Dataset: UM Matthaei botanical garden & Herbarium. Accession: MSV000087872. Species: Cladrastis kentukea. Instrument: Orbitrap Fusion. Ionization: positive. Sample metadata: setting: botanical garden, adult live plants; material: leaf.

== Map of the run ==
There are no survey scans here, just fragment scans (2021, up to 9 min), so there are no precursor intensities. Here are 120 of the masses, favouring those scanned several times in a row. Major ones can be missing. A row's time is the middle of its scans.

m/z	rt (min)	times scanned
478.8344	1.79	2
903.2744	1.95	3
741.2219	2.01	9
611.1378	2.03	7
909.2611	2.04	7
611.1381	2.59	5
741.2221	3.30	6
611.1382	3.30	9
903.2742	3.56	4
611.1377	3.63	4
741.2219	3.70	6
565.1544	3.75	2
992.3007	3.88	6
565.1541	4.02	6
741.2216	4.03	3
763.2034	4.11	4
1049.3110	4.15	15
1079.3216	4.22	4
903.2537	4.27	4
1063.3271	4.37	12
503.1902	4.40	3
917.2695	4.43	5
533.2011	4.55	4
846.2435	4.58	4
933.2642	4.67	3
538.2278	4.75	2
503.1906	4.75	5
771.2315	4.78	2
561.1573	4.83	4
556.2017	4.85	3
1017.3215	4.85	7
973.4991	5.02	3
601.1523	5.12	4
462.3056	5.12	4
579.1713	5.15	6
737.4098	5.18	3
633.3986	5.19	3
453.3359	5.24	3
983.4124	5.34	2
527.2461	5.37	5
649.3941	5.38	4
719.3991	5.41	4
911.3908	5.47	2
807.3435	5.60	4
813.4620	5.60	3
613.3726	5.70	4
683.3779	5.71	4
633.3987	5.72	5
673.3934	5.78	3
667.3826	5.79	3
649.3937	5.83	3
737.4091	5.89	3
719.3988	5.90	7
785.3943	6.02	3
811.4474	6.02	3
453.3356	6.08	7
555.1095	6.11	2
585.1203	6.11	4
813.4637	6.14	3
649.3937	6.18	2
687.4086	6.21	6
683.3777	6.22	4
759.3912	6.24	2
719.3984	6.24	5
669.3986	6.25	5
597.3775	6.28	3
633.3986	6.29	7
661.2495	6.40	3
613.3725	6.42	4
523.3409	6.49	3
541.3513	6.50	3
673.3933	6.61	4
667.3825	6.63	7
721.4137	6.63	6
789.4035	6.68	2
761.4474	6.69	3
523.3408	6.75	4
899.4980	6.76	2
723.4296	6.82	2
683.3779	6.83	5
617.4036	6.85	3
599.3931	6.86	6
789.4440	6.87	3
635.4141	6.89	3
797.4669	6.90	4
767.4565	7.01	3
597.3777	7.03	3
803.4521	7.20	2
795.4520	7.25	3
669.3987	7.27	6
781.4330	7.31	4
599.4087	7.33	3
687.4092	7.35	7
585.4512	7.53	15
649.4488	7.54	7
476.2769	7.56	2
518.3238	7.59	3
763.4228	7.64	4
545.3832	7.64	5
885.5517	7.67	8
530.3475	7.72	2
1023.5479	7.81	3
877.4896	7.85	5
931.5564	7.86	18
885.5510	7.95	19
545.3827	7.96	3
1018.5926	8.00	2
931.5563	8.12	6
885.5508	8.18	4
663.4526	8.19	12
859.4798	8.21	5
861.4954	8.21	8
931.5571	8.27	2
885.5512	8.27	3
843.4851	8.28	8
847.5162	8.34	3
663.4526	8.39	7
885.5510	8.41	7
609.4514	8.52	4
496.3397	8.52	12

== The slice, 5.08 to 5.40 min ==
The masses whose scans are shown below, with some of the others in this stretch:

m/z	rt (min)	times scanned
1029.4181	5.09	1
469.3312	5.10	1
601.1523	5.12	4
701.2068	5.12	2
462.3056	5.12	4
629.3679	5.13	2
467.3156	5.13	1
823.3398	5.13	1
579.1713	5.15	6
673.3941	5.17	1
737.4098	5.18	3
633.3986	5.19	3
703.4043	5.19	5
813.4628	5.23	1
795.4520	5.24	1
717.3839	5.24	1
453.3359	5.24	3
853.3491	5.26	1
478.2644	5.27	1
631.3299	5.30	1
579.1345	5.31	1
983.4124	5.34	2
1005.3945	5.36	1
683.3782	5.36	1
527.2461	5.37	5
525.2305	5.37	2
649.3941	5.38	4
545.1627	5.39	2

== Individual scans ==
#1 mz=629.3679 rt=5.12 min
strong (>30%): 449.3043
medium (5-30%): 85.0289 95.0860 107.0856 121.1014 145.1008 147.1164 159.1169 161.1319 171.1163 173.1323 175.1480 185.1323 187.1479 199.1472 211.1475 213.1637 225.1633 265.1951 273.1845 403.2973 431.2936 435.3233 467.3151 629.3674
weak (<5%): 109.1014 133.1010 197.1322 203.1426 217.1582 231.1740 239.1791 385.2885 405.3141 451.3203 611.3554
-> The ion is C36H53O9+. Estimated probability 0.96.
Peaks: m/z 85.0289 C4H5O2+ | m/z 95.0860 C7H11+ | m/z 107.0856 C8H11+ | m/z 109.1014 C8H13+ | m/z 133.1010 C10H13+ | m/z 145.1008 C11H13+ | m/z 147.1164 C11H15+ | m/z 159.1169 C12H15+ | m/z 161.1319 C12H17+ | m/z 171.1163 C13H15+ | m/z 173.1323 C13H17+ | m/z 175.1480 C13H19+ | m/z 185.1323 C14H17+ | m/z 187.1479 C14H19+ | m/z 197.1322 C15H17+ | m/z 199.1472 C15H19+ | m/z 203.1426 C14H19O+ | m/z 211.1475 C16H19+ | m/z 213.1637 C16H21+ | m/z 217.1582 C15H21O+ | m/z 225.1633 C17H21+ | m/z 231.1740 C16H23O+ | m/z 239.1791 C18H23+ | m/z 265.1951 C20H25+ | m/z 273.1845 C18H25O2+ | m/z 431.2936 C30H39O2+ | m/z 449.3043 C30H41O3+ | m/z 451.3203 C30H43O3+ | m/z 467.3151 C30H43O4+ | m/z 611.3554 C36H51O8+ loss of H2O | m/z 629.3674 C36H53O9+ precursor

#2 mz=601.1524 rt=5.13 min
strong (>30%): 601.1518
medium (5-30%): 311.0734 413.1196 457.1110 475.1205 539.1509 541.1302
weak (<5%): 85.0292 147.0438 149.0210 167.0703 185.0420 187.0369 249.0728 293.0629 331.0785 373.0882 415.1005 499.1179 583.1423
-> [M+Na]+ of C27H30O14; a weak lead is Cc1occc(=O)c1OC1OC(COC(=O)CC(C)(O)CC(=O)O)C(OC(=O)C=Cc2ccc(O)cc2)C(O)C1O or something close to it. Estimated probability 0.52. Class: Saccharolipids.
Peaks: m/z 149.0210 C6H6NaO3+ | m/z 185.0420 C6H10NaO5+ | m/z 249.0728 C11H14NaO5+ | m/z 293.0629 C12H14NaO7+ | m/z 311.0734 C12H16NaO8+ | m/z 331.0785 C15H16NaO7+ | m/z 413.1196 C20H22NaO8+ | m/z 475.1205 C21H24NaO11+ | m/z 539.1509 C26H28NaO11+ loss of CH2O3 | m/z 541.1302 C25H26NaO12+ loss of C2H4O2 | m/z 601.1518 C27H30NaO14+ precursor
Ranked candidates for C27H30O14 [M+Na]+: Cc1occc(=O)c1OC1OC(COC(=O)CC(C)(O)CC(=O)O)C(OC(=O)C=Cc2ccc(O)cc2)C(O)C1O 23% | Cc1occc(=O)c1OC1OC(COC(=O)CC(C)(O)CC(=O)O)C(O)C(OC(=O)C=Cc2ccc(O)cc2)C1O 21% | Cc1occc(=O)c1OC1OC(COC(=O)CC(C)(O)CC(=O)O)C(O)C(O)C1OC(=O)C=Cc1ccc(O)cc1 17% | other 39%

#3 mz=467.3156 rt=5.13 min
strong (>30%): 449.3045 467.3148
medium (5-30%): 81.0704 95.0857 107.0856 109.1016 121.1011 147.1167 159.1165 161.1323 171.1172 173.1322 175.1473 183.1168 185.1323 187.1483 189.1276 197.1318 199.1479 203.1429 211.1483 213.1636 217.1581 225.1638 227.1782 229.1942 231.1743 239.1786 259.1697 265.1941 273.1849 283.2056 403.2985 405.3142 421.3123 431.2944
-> The ion is C30H43O4+. Estimated probability 1.00.
Peaks: m/z 81.0704 C6H9+ | m/z 95.0857 C7H11+ | m/z 107.0856 C8H11+ | m/z 109.1016 C8H13+ | m/z 147.1167 C11H15+ | m/z 159.1165 C12H15+ | m/z 161.1323 C12H17+ | m/z 171.1172 C13H15+ | m/z 173.1322 C13H17+ | m/z 175.1473 C13H19+ | m/z 183.1168 C14H15+ | m/z 185.1323 C14H17+ | m/z 187.1483 C14H19+ | m/z 189.1276 C13H17O+ | m/z 197.1318 C15H17+ | m/z 199.1479 C15H19+ | m/z 203.1429 C14H19O+ | m/z 211.1483 C16H19+ | m/z 213.1636 C16H21+ | m/z 217.1581 C15H21O+ | m/z 225.1638 C17H21+ | m/z 229.1942 C17H25+ | m/z 231.1743 C16H23O+ | m/z 239.1786 C18H23+ | m/z 259.1697 C17H23O2+ | m/z 265.1941 C20H25+ | m/z 273.1849 C18H25O2+ | m/z 283.2056 C20H27O+ | m/z 403.2985 C29H39O+ loss of CH2O2 + H2O | m/z 405.3142 C29H41O+ loss of CH2O3 | m/z 431.2944 C30H39O2+ loss of 2 H2O | m/z 449.3045 C30H41O3+ loss of H2O | m/z 467.3148 C30H43O4+ precursor

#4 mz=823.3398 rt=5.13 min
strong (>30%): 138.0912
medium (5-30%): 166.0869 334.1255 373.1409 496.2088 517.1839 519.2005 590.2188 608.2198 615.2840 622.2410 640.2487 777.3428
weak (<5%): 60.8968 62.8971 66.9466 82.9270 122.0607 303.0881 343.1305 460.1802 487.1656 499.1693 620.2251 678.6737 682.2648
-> Ion C41H51N4O14+, likely [M+H]+ of C41H50N4O14; structure open. Estimated probability 0.85. Class: Tetrapyrroles and derivatives. This scan alone may not settle the call.
Peaks: m/z 138.0912 C8H12NO+ | m/z 166.0869 C9H12NO2+ | m/z 303.0881 C17H11N4O2+ | m/z 373.1409 C19H21N2O6+ | m/z 487.1656 C19H27N4O11+ | m/z 499.1693 C25H27N2O9+ | m/z 519.2005 C30H31O8+ | m/z 590.2188 C24H36N3O14+ | m/z 615.2840 C39H39N2O5+ | m/z 620.2251 C32H34N3O10+ | m/z 622.2410 C32H36N3O10+ | m/z 640.2487 C32H38N3O11+

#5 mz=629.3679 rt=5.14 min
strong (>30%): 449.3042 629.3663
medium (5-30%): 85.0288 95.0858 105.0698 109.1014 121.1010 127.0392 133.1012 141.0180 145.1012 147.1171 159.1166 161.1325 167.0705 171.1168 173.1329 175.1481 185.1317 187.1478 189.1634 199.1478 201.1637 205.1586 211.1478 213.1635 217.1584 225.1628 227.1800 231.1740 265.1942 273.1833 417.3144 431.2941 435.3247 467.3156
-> The ion is C36H53O9+. Estimated probability 0.96.
Peaks: m/z 85.0288 C4H5O2+ | m/z 95.0858 C7H11+ | m/z 105.0698 C8H9+ | m/z 109.1014 C8H13+ | m/z 127.0392 C6H7O3+ | m/z 133.1012 C10H13+ | m/z 141.0180 C6H5O4+ | m/z 145.1012 C11H13+ | m/z 147.1171 C11H15+ | m/z 159.1166 C12H15+ | m/z 161.1325 C12H17+ | m/z 167.0705 C9H11O3+ | m/z 171.1168 C13H15+ | m/z 173.1329 C13H17+ | m/z 175.1481 C13H19+ | m/z 185.1317 C14H17+ | m/z 187.1478 C14H19+ | m/z 189.1634 C14H21+ | m/z 199.1478 C15H19+ | m/z 201.1637 C15H21+ | m/z 205.1586 C14H21O+ | m/z 211.1478 C16H19+ | m/z 213.1635 C16H21+ | m/z 217.1584 C15H21O+ | m/z 225.1628 C17H21+ | m/z 227.1800 C17H23+ | m/z 231.1740 C16H23O+ | m/z 265.1942 C20H25+ | m/z 417.3144 C30H41O+ | m/z 431.2941 C30H39O2+ | m/z 435.3247 C30H43O2+ | m/z 449.3042 C30H41O3+ | m/z 467.3156 C30H43O4+ | m/z 629.3663 C36H53O9+ precursor

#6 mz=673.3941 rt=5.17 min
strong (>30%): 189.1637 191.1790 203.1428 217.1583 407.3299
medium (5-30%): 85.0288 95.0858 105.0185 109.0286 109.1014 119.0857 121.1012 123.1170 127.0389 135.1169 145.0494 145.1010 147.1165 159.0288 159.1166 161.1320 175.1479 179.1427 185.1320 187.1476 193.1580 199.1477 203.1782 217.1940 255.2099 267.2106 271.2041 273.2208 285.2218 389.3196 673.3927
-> Ion C38H57O10+, likely [M+H]+ of C38H56O10; structure open. Estimated probability 0.71.
Peaks: m/z 85.0288 C4H5O2+ | m/z 95.0858 C7H11+ | m/z 105.0185 C3H5O4+ | m/z 109.0286 C6H5O2+ | m/z 109.1014 C8H13+ | m/z 119.0857 C9H11+ | m/z 123.1170 C9H15+ | m/z 127.0389 C6H7O3+ | m/z 135.1169 C10H15+ | m/z 145.0494 C6H9O4+ | m/z 145.1010 C11H13+ | m/z 147.1165 C11H15+ | m/z 159.0288 C6H7O5+ | m/z 159.1166 C12H15+ | m/z 161.1320 C12H17+ | m/z 175.1479 C13H19+ | m/z 179.1427 C12H19O+ | m/z 185.1320 C14H17+ | m/z 187.1476 C14H19+ | m/z 189.1637 C14H21+ | m/z 191.1790 C14H23+ | m/z 193.1580 C13H21O+ | m/z 199.1477 C15H19+ | m/z 203.1428 C14H19O+ | m/z 217.1583 C15H21O+ | m/z 217.1940 C16H25+ | m/z 255.2099 C19H27+ | m/z 267.2106 C20H27+ | m/z 273.2208 C19H29O+ | m/z 285.2218 C20H29O+ | m/z 389.3196 C29H41+ | m/z 407.3299 C29H43O+ | m/z 673.3927 C38H57O10+ precursor

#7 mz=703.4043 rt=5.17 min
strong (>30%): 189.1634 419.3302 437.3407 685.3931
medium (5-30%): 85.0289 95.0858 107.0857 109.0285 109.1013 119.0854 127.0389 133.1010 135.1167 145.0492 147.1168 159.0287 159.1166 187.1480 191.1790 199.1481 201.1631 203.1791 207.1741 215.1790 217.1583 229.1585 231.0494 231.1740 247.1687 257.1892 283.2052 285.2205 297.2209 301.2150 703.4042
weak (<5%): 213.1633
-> The ion is C39H59O11+. Estimated probability 0.98.
Peaks: m/z 85.0289 C4H5O2+ | m/z 95.0858 C7H11+ | m/z 107.0857 C8H11+ | m/z 109.0285 C6H5O2+ | m/z 109.1013 C8H13+ | m/z 119.0854 C9H11+ | m/z 127.0389 C6H7O3+ | m/z 133.1010 C10H13+ | m/z 135.1167 C10H15+ | m/z 145.0492 C6H9O4+ | m/z 147.1168 C11H15+ | m/z 159.0287 C6H7O5+ | m/z 159.1166 C12H15+ | m/z 187.1480 C14H19+ | m/z 189.1634 C14H21+ | m/z 191.1790 C14H23+ | m/z 199.1481 C15H19+ | m/z 201.1631 C15H21+ | m/z 203.1791 C15H23+ | m/z 207.1741 C14H23O+ | m/z 213.1633 C16H21+ | m/z 215.1790 C16H23+ | m/z 217.1583 C15H21O+ | m/z 229.1585 C16H21O+ | m/z 231.0494 C9H11O7+ | m/z 231.1740 C16H23O+ | m/z 247.1687 C16H23O2+ | m/z 257.1892 C18H25O+ | m/z 283.2052 C20H27O+ | m/z 285.2205 C20H29O+ | m/z 297.2209 C21H29O+ | m/z 301.2150 C20H29O2+ | m/z 419.3302 C30H43O+ | m/z 437.3407 C30H45O2+ | m/z 685.3931 C39H57O10+ loss of H2O | m/z 703.4042 C39H59O11+ precursor

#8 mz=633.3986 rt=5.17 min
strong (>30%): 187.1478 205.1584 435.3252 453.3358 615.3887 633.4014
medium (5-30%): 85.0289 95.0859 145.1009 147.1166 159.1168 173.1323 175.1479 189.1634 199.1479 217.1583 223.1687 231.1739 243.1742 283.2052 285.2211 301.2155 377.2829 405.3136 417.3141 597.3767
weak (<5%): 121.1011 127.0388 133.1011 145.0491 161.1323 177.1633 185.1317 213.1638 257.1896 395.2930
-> The ion is C36H57O9+. Estimated probability 1.00.
Peaks: m/z 85.0289 C4H5O2+ | m/z 95.0859 C7H11+ | m/z 127.0388 C6H7O3+ | m/z 133.1011 C10H13+ | m/z 145.0491 C6H9O4+ | m/z 145.1009 C11H13+ | m/z 147.1166 C11H15+ | m/z 159.1168 C12H15+ | m/z 173.1323 C13H17+ | m/z 175.1479 C13H19+ | m/z 177.1633 C13H21+ | m/z 187.1478 C14H19+ | m/z 189.1634 C14H21+ | m/z 199.1479 C15H19+ | m/z 205.1584 C14H21O+ | m/z 213.1638 C16H21+ | m/z 217.1583 C15H21O+ | m/z 223.1687 C14H23O2+ | m/z 231.1739 C16H23O+ | m/z 243.1742 C17H23O+ | m/z 257.1896 C18H25O+ | m/z 283.2052 C20H27O+ | m/z 285.2211 C20H29O+ | m/z 301.2155 C20H29O2+ | m/z 377.2829 C27H37O+ | m/z 405.3136 C29H41O+ | m/z 435.3252 C30H43O2+ | m/z 453.3358 C30H45O3+ | m/z 597.3767 C36H53O7+ loss of 2 H2O | m/z 615.3887 C36H55O8+ loss of H2O | m/z 633.4014 C36H57O9+ precursor

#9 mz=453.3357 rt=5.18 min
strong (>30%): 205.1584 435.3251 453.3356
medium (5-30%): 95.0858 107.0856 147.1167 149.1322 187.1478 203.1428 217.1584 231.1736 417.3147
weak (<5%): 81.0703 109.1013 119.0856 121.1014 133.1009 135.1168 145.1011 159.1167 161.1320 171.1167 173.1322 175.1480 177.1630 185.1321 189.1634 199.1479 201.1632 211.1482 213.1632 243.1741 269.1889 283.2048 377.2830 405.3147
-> The ion is C30H45O3+. Estimated probability 1.00.
Peaks: m/z 81.0703 C6H9+ | m/z 95.0858 C7H11+ | m/z 107.0856 C8H11+ | m/z 109.1013 C8H13+ | m/z 119.0856 C9H11+ | m/z 133.1009 C10H13+ | m/z 135.1168 C10H15+ | m/z 145.1011 C11H13+ | m/z 147.1167 C11H15+ | m/z 149.1322 C11H17+ | m/z 159.1167 C12H15+ | m/z 161.1320 C12H17+ | m/z 171.1167 C13H15+ | m/z 173.1322 C13H17+ | m/z 175.1480 C13H19+ | m/z 177.1630 C13H21+ | m/z 185.1321 C14H17+ | m/z 187.1478 C14H19+ | m/z 189.1634 C14H21+ | m/z 199.1479 C15H19+ | m/z 201.1632 C15H21+ | m/z 203.1428 C14H19O+ | m/z 205.1584 C14H21O+ | m/z 211.1482 C16H19+ | m/z 213.1632 C16H21+ | m/z 217.1584 C15H21O+ | m/z 231.1736 C16H23O+ | m/z 243.1741 C17H23O+ | m/z 269.1889 C19H25O+ | m/z 283.2048 C20H27O+ | m/z 377.2830 C27H37O+ loss of C3H8O2 | m/z 405.3147 C29H41O+ loss of CH4O2 | m/z 417.3147 C30H41O+ loss of 2 H2O | m/z 435.3251 C30H43O2+ loss of H2O | m/z 453.3356 C30H45O3+ precursor

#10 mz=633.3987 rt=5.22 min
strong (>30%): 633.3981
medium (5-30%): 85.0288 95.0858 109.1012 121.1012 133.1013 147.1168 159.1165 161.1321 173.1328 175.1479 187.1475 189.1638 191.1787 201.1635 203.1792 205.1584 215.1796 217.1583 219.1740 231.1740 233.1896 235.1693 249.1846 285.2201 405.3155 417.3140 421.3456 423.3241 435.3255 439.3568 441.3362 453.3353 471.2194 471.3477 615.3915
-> The ion is C36H57O9+. Estimated probability 1.00.
Peaks: m/z 85.0288 C4H5O2+ | m/z 95.0858 C7H11+ | m/z 109.1012 C8H13+ | m/z 133.1013 C10H13+ | m/z 147.1168 C11H15+ | m/z 159.1165 C12H15+ | m/z 161.1321 C12H17+ | m/z 173.1328 C13H17+ | m/z 175.1479 C13H19+ | m/z 187.1475 C14H19+ | m/z 189.1638 C14H21+ | m/z 191.1787 C14H23+ | m/z 201.1635 C15H21+ | m/z 203.1792 C15H23+ | m/z 205.1584 C14H21O+ | m/z 215.1796 C16H23+ | m/z 217.1583 C15H21O+ | m/z 219.1740 C15H23O+ | m/z 231.1740 C16H23O+ | m/z 233.1896 C16H25O+ | m/z 235.1693 C15H23O2+ | m/z 249.1846 C16H25O2+ | m/z 285.2201 C20H29O+ | m/z 405.3155 C29H41O+ | m/z 421.3456 C30H45O+ | m/z 423.3241 C29H43O2+ | m/z 435.3255 C30H43O2+ | m/z 439.3568 C30H47O2+ | m/z 441.3362 C29H45O3+ | m/z 453.3353 C30H45O3+ | m/z 471.3477 C30H47O4+ | m/z 615.3915 C36H55O8+ loss of H2O | m/z 633.3981 C36H57O9+ precursor

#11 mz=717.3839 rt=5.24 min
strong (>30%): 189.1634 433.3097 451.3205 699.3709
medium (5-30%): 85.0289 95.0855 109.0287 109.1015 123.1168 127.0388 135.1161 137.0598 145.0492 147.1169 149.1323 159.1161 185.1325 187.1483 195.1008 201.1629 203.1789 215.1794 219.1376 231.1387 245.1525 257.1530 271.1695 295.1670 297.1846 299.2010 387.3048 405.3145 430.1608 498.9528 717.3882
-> The ion is C39H57O12+. Estimated probability 0.93.
Peaks: m/z 85.0289 C4H5O2+ | m/z 95.0855 C7H11+ | m/z 109.0287 C6H5O2+ | m/z 109.1015 C8H13+ | m/z 123.1168 C9H15+ | m/z 127.0388 C6H7O3+ | m/z 135.1161 C10H15+ | m/z 137.0598 C8H9O2+ | m/z 145.0492 C6H9O4+ | m/z 147.1169 C11H15+ | m/z 149.1323 C11H17+ | m/z 159.1161 C12H15+ | m/z 185.1325 C14H17+ | m/z 187.1483 C14H19+ | m/z 189.1634 C14H21+ | m/z 195.1008 C11H15O3+ | m/z 201.1629 C15H21+ | m/z 203.1789 C15H23+ | m/z 215.1794 C16H23+ | m/z 219.1376 C14H19O2+ | m/z 231.1387 C15H19O2+ | m/z 245.1525 C16H21O2+ | m/z 257.1530 C17H21O2+ | m/z 271.1695 C18H23O2+ | m/z 297.1846 C20H25O2+ | m/z 299.2010 C20H27O2+ | m/z 387.3048 C29H39+ | m/z 405.3145 C29H41O+ | m/z 433.3097 C30H41O2+ | m/z 451.3205 C30H43O3+ | m/z 699.3709 C39H55O11+ loss of H2O | m/z 717.3882 C39H57O12+ precursor

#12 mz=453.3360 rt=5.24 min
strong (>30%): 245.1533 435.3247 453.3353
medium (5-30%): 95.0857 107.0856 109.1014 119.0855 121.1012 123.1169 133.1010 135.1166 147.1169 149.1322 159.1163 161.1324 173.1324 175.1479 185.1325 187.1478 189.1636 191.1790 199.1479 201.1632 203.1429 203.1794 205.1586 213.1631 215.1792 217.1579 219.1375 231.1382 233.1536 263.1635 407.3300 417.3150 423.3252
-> The ion is C30H45O3+. Estimated probability 1.00.
Peaks: m/z 95.0857 C7H11+ | m/z 107.0856 C8H11+ | m/z 109.1014 C8H13+ | m/z 119.0855 C9H11+ | m/z 123.1169 C9H15+ | m/z 133.1010 C10H13+ | m/z 135.1166 C10H15+ | m/z 147.1169 C11H15+ | m/z 149.1322 C11H17+ | m/z 159.1163 C12H15+ | m/z 161.1324 C12H17+ | m/z 173.1324 C13H17+ | m/z 175.1479 C13H19+ | m/z 185.1325 C14H17+ | m/z 187.1478 C14H19+ | m/z 189.1636 C14H21+ | m/z 191.1790 C14H23+ | m/z 199.1479 C15H19+ | m/z 201.1632 C15H21+ | m/z 203.1429 C14H19O+ | m/z 203.1794 C15H23+ | m/z 205.1586 C14H21O+ | m/z 213.1631 C16H21+ | m/z 215.1792 C16H23+ | m/z 217.1579 C15H21O+ | m/z 219.1375 C14H19O2+ | m/z 231.1382 C15H19O2+ | m/z 233.1536 C15H21O2+ | m/z 245.1533 C16H21O2+ | m/z 263.1635 C16H23O3+ | m/z 407.3300 C29H43O+ loss of CH2O2 | m/z 417.3150 C30H41O+ loss of 2 H2O | m/z 423.3252 C29H43O2+ loss of CH2O | m/z 435.3247 C30H43O2+ loss of H2O | m/z 453.3353 C30H45O3+ precursor

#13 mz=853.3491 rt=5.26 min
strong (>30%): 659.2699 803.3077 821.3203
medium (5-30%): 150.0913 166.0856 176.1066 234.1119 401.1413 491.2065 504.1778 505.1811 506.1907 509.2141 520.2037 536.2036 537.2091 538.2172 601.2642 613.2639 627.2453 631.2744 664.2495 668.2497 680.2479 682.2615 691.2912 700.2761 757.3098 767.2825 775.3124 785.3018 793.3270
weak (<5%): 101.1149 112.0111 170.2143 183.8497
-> Best ion formula, uncertain: C42H53N4O15+. Estimated probability 0.58.
Peaks: m/z 150.0913 C9H12NO+ | m/z 166.0856 C9H12NO2+ | m/z 176.1066 C11H14NO+ | m/z 234.1119 C13H16NO3+ | m/z 401.1413 C13H25N2O12+ | m/z 505.1811 C24H29N2O10+ | m/z 506.1907 C27H28N3O7+ | m/z 509.2141 C24H33N2O10+ | m/z 520.2037 C22H34NO13+ | m/z 536.2036 C28H30N3O8+ | m/z 537.2091 C25H33N2O11+ | m/z 538.2172 C28H32N3O8+ | m/z 664.2495 C34H38N3O11+ | m/z 680.2479 C39H38NO10+ | m/z 700.2761 C39H42NO11+ | m/z 757.3098 C40H45N4O11+ | m/z 775.3124 C37H49N3O15+• | m/z 785.3018 C41H45N4O12+ | m/z 793.3270 C40H49N4O13+ loss of C2H4O2 | m/z 821.3203 C41H49N4O14+ loss of CH4O
Ranked candidates for C42H52N4O15 [M+H]+: COC1C=COC2(C)Oc3c(C)c(O)c4c(O)c(cc(OCC(=O)NN5C(=O)CNC5=O)c4c3C2=O)NC(=O)C(C)=CC=CC(C)C(O)C(C)C(O)C(C)C(OC(C)=O)C1C 14% | other 86%

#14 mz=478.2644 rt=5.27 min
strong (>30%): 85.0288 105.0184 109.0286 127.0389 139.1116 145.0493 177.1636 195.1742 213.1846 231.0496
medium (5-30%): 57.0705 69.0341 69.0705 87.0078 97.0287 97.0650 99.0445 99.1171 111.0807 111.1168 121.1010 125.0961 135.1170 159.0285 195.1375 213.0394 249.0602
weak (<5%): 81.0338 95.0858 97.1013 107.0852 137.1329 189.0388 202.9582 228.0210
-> Ion C22H40NO10+, likely [M+NH4]+ of C22H36O10; structure open. Estimated probability 0.96.
Peaks: m/z 57.0705 C4H9+ | m/z 69.0341 C4H5O+ | m/z 69.0705 C5H9+ | m/z 85.0288 C4H5O2+ | m/z 87.0078 C3H3O3+ | m/z 97.0287 C5H5O2+ | m/z 97.0650 C6H9O+ | m/z 99.0445 C5H7O2+ | m/z 99.1171 C7H15+ | m/z 105.0184 C3H5O4+ | m/z 109.0286 C6H5O2+ | m/z 111.0807 C7H11O+ | m/z 111.1168 C8H15+ | m/z 125.0961 C8H13O+ | m/z 127.0389 C6H7O3+ | m/z 135.1170 C10H15+ | m/z 139.1116 C9H15O+ | m/z 145.0493 C6H9O4+ | m/z 159.0285 C6H7O5+ | m/z 177.1636 C13H21+ | m/z 195.1375 C12H19O2+ | m/z 195.1742 C13H23O+ | m/z 213.0394 C9H9O6+ | m/z 213.1846 C13H25O2+ | m/z 231.0496 C9H11O7+ | m/z 249.0602 C9H13O8+

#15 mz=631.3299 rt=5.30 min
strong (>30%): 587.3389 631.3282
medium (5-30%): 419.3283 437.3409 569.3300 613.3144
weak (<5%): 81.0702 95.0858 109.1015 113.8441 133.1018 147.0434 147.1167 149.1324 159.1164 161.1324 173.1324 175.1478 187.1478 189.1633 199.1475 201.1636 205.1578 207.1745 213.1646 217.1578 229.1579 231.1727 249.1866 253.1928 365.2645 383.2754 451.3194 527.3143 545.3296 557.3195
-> Ion C29H52NaO13+, likely [M+Na]+ of C29H52O13; structure open. This scan alone may not settle the call. Estimated probability 0.76.
Peaks: m/z 81.0702 C6H9+ | m/z 95.0858 C7H11+ | m/z 109.1015 C8H13+ | m/z 133.1018 C10H13+ | m/z 147.0434 C9H7O2+ | m/z 147.1167 C11H15+ | m/z 149.1324 C11H17+ | m/z 159.1164 C12H15+ | m/z 161.1324 C12H17+ | m/z 173.1324 C13H17+ | m/z 175.1478 C13H19+ | m/z 187.1478 C14H19+ | m/z 189.1633 C14H21+ | m/z 199.1475 C15H19+ | m/z 201.1636 C15H21+ | m/z 205.1578 C14H21O+ | m/z 207.1745 C14H23O+ | m/z 213.1646 C16H21+ | m/z 217.1578 C15H21O+ | m/z 229.1579 C16H21O+ | m/z 231.1727 C14H24NaO+ | m/z 365.2645 C20H38NaO4+ | m/z 383.2754 C20H40NaO5+ | m/z 545.3296 C26H50NaO10+ loss of C3H2O3 | m/z 569.3300 C28H50NaO10+ loss of CH2O3 | m/z 587.3389 C28H52NaO11+ loss of CO2 | m/z 631.3282 C29H52NaO13+ precursor

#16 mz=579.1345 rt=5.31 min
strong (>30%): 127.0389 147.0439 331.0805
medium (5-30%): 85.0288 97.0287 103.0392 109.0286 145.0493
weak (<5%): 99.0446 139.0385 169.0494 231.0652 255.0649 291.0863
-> Best ion formula, uncertain: C26H27O15+. This scan alone may not settle the call. Estimated probability 0.77.
Peaks: m/z 85.0288 C4H5O2+ | m/z 97.0287 C5H5O2+ | m/z 103.0392 C4H7O3+ | m/z 109.0286 C6H5O2+ | m/z 127.0389 C6H7O3+ | m/z 145.0493 C6H9O4+ | m/z 147.0439 C9H7O2+ | m/z 231.0652 C13H11O4+ | m/z 331.0805 C17H15O7+
Ranked candidates: COc1cc(-c2[o+]c3cc(O)cc(O)c3cc2OC2OC(COC(=O)CC(=O)O)C(O)C(O)C2O)cc(OC)c1O as [M]+ 13% | tricin 7-(6-malonylglucoside), COc1cc(-c2cc(=O)c3c(O)cc(OC4OC(COC(=O)CC(=O)O)C(O)C(O)C4O)cc3o2)cc(OC)c1O as [M+H]+ 7% | other 80%

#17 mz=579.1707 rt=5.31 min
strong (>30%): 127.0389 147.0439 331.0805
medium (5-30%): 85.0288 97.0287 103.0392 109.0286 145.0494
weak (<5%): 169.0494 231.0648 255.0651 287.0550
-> Appears at about the same time as scan 2, and the two masses fit one molecule, C27H30O14, as [M+Na]+ there and [M+H]+ here. Going by this scan only: [M+H]+ of C27H30O14; a weak lead is Cc1occc(=O)c1OC1OC(COC(=O)CC(C)(O)CC(=O)O)C(O)C(OC(=O)C=Cc2ccc(O)cc2)C1O or something close to it. Estimated probability 0.52.
Peaks: m/z 85.0288 C4H5O2+ | m/z 97.0287 C5H5O2+ | m/z 103.0392 C4H7O3+ | m/z 109.0286 C6H5O2+ | m/z 127.0389 C6H7O3+ | m/z 145.0494 C6H9O4+ | m/z 147.0439 C9H7O2+ | m/z 331.0805 C17H15O7+
Ranked candidates for C27H30O14 [M+H]+: Cc1occc(=O)c1OC1OC(COC(=O)CC(C)(O)CC(=O)O)C(O)C(OC(=O)C=Cc2ccc(O)cc2)C1O 27% | Cc1occc(=O)c1OC1OC(COC(=O)CC(C)(O)CC(=O)O)C(OC(=O)C=Cc2ccc(O)cc2)C(O)C1O 14% | Cc1occc(=O)c1OC1OC(COC(=O)CC(C)(O)CC(=O)O)C(O)C(O)C1OC(=O)C=Cc1ccc(O)cc1 13% | other 46%

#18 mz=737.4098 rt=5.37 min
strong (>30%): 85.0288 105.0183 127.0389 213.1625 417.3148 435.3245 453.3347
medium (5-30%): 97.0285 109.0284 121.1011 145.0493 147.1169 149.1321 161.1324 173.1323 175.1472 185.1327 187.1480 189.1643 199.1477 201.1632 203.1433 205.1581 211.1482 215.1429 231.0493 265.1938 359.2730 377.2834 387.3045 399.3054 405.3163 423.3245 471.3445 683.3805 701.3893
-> Ion C39H61O13+, likely [M+H]+ of C39H60O13; structure open. Estimated probability 0.94.
Peaks: m/z 85.0288 C4H5O2+ | m/z 97.0285 C5H5O2+ | m/z 105.0183 C3H5O4+ | m/z 109.0284 C6H5O2+ | m/z 127.0389 C6H7O3+ | m/z 145.0493 C6H9O4+ | m/z 147.1169 C11H15+ | m/z 149.1321 C11H17+ | m/z 161.1324 C12H17+ | m/z 173.1323 C13H17+ | m/z 175.1472 C13H19+ | m/z 185.1327 C14H17+ | m/z 187.1480 C14H19+ | m/z 189.1643 C14H21+ | m/z 199.1477 C15H19+ | m/z 201.1632 C15H21+ | m/z 203.1433 C14H19O+ | m/z 205.1581 C14H21O+ | m/z 211.1482 C16H19+ | m/z 215.1429 C15H19O+ | m/z 231.0493 C9H11O7+ | m/z 265.1938 C20H25+ | m/z 359.2730 C27H35+ | m/z 377.2834 C27H37O+ | m/z 387.3045 C29H39+ | m/z 399.3054 C30H39+ | m/z 405.3163 C29H41O+ | m/z 417.3148 C30H41O+ | m/z 423.3245 C29H43O2+ | m/z 435.3245 C30H43O2+ | m/z 453.3347 C30H45O3+ | m/z 471.3445 C30H47O4+ | m/z 683.3805 C39H55O10+ loss of 3 H2O | m/z 701.3893 C39H57O11+ loss of 2 H2O

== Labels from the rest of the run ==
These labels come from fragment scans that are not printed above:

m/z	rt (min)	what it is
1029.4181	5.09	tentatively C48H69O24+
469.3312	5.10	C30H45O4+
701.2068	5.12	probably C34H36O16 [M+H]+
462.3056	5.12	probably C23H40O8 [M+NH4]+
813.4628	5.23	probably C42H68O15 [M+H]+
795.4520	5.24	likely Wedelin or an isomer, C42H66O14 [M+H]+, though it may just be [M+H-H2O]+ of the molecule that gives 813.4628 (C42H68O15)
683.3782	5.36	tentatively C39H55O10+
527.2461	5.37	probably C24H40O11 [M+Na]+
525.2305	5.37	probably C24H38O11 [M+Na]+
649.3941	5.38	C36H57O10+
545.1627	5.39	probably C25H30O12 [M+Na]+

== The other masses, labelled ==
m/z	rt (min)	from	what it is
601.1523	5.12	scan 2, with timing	tentatively Cc1occc(=O)c1OC1OC(COC(=O)CC(C)(O)CC(=O)O)C(OC(=O)C=Cc2ccc(O)cc2)C(O)C1O or an isomer, C27H30O14 [M+Na]+, though it may just be [M+Na]+ of the molecule that gives 579.1713 (C27H30O14)
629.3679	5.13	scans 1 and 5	C36H53O9+
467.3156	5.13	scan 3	C30H43O4+
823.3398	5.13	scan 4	probably C41H50N4O14 [M+H]+
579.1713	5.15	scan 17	tentatively Cc1occc(=O)c1OC1OC(COC(=O)CC(C)(O)CC(=O)O)C(O)C(OC(=O)C=Cc2ccc(O)cc2)C1O or an isomer, C27H30O14 [M+H]+
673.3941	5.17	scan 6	probably C38H56O10 [M+H]+
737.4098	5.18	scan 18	probably C39H60O13 [M+H]+
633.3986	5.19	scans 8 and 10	C36H57O9+
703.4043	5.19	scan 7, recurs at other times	C39H59O11+ (perhaps background, or a peak's tail)
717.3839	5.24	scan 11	C39H57O12+
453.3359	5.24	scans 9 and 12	C30H45O3+
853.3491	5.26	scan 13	tentatively C42H53N4O15+
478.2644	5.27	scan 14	probably C22H36O10 [M+NH4]+
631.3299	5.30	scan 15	probably C29H52O13 [M+Na]+
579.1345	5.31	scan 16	tentatively C26H27O15+
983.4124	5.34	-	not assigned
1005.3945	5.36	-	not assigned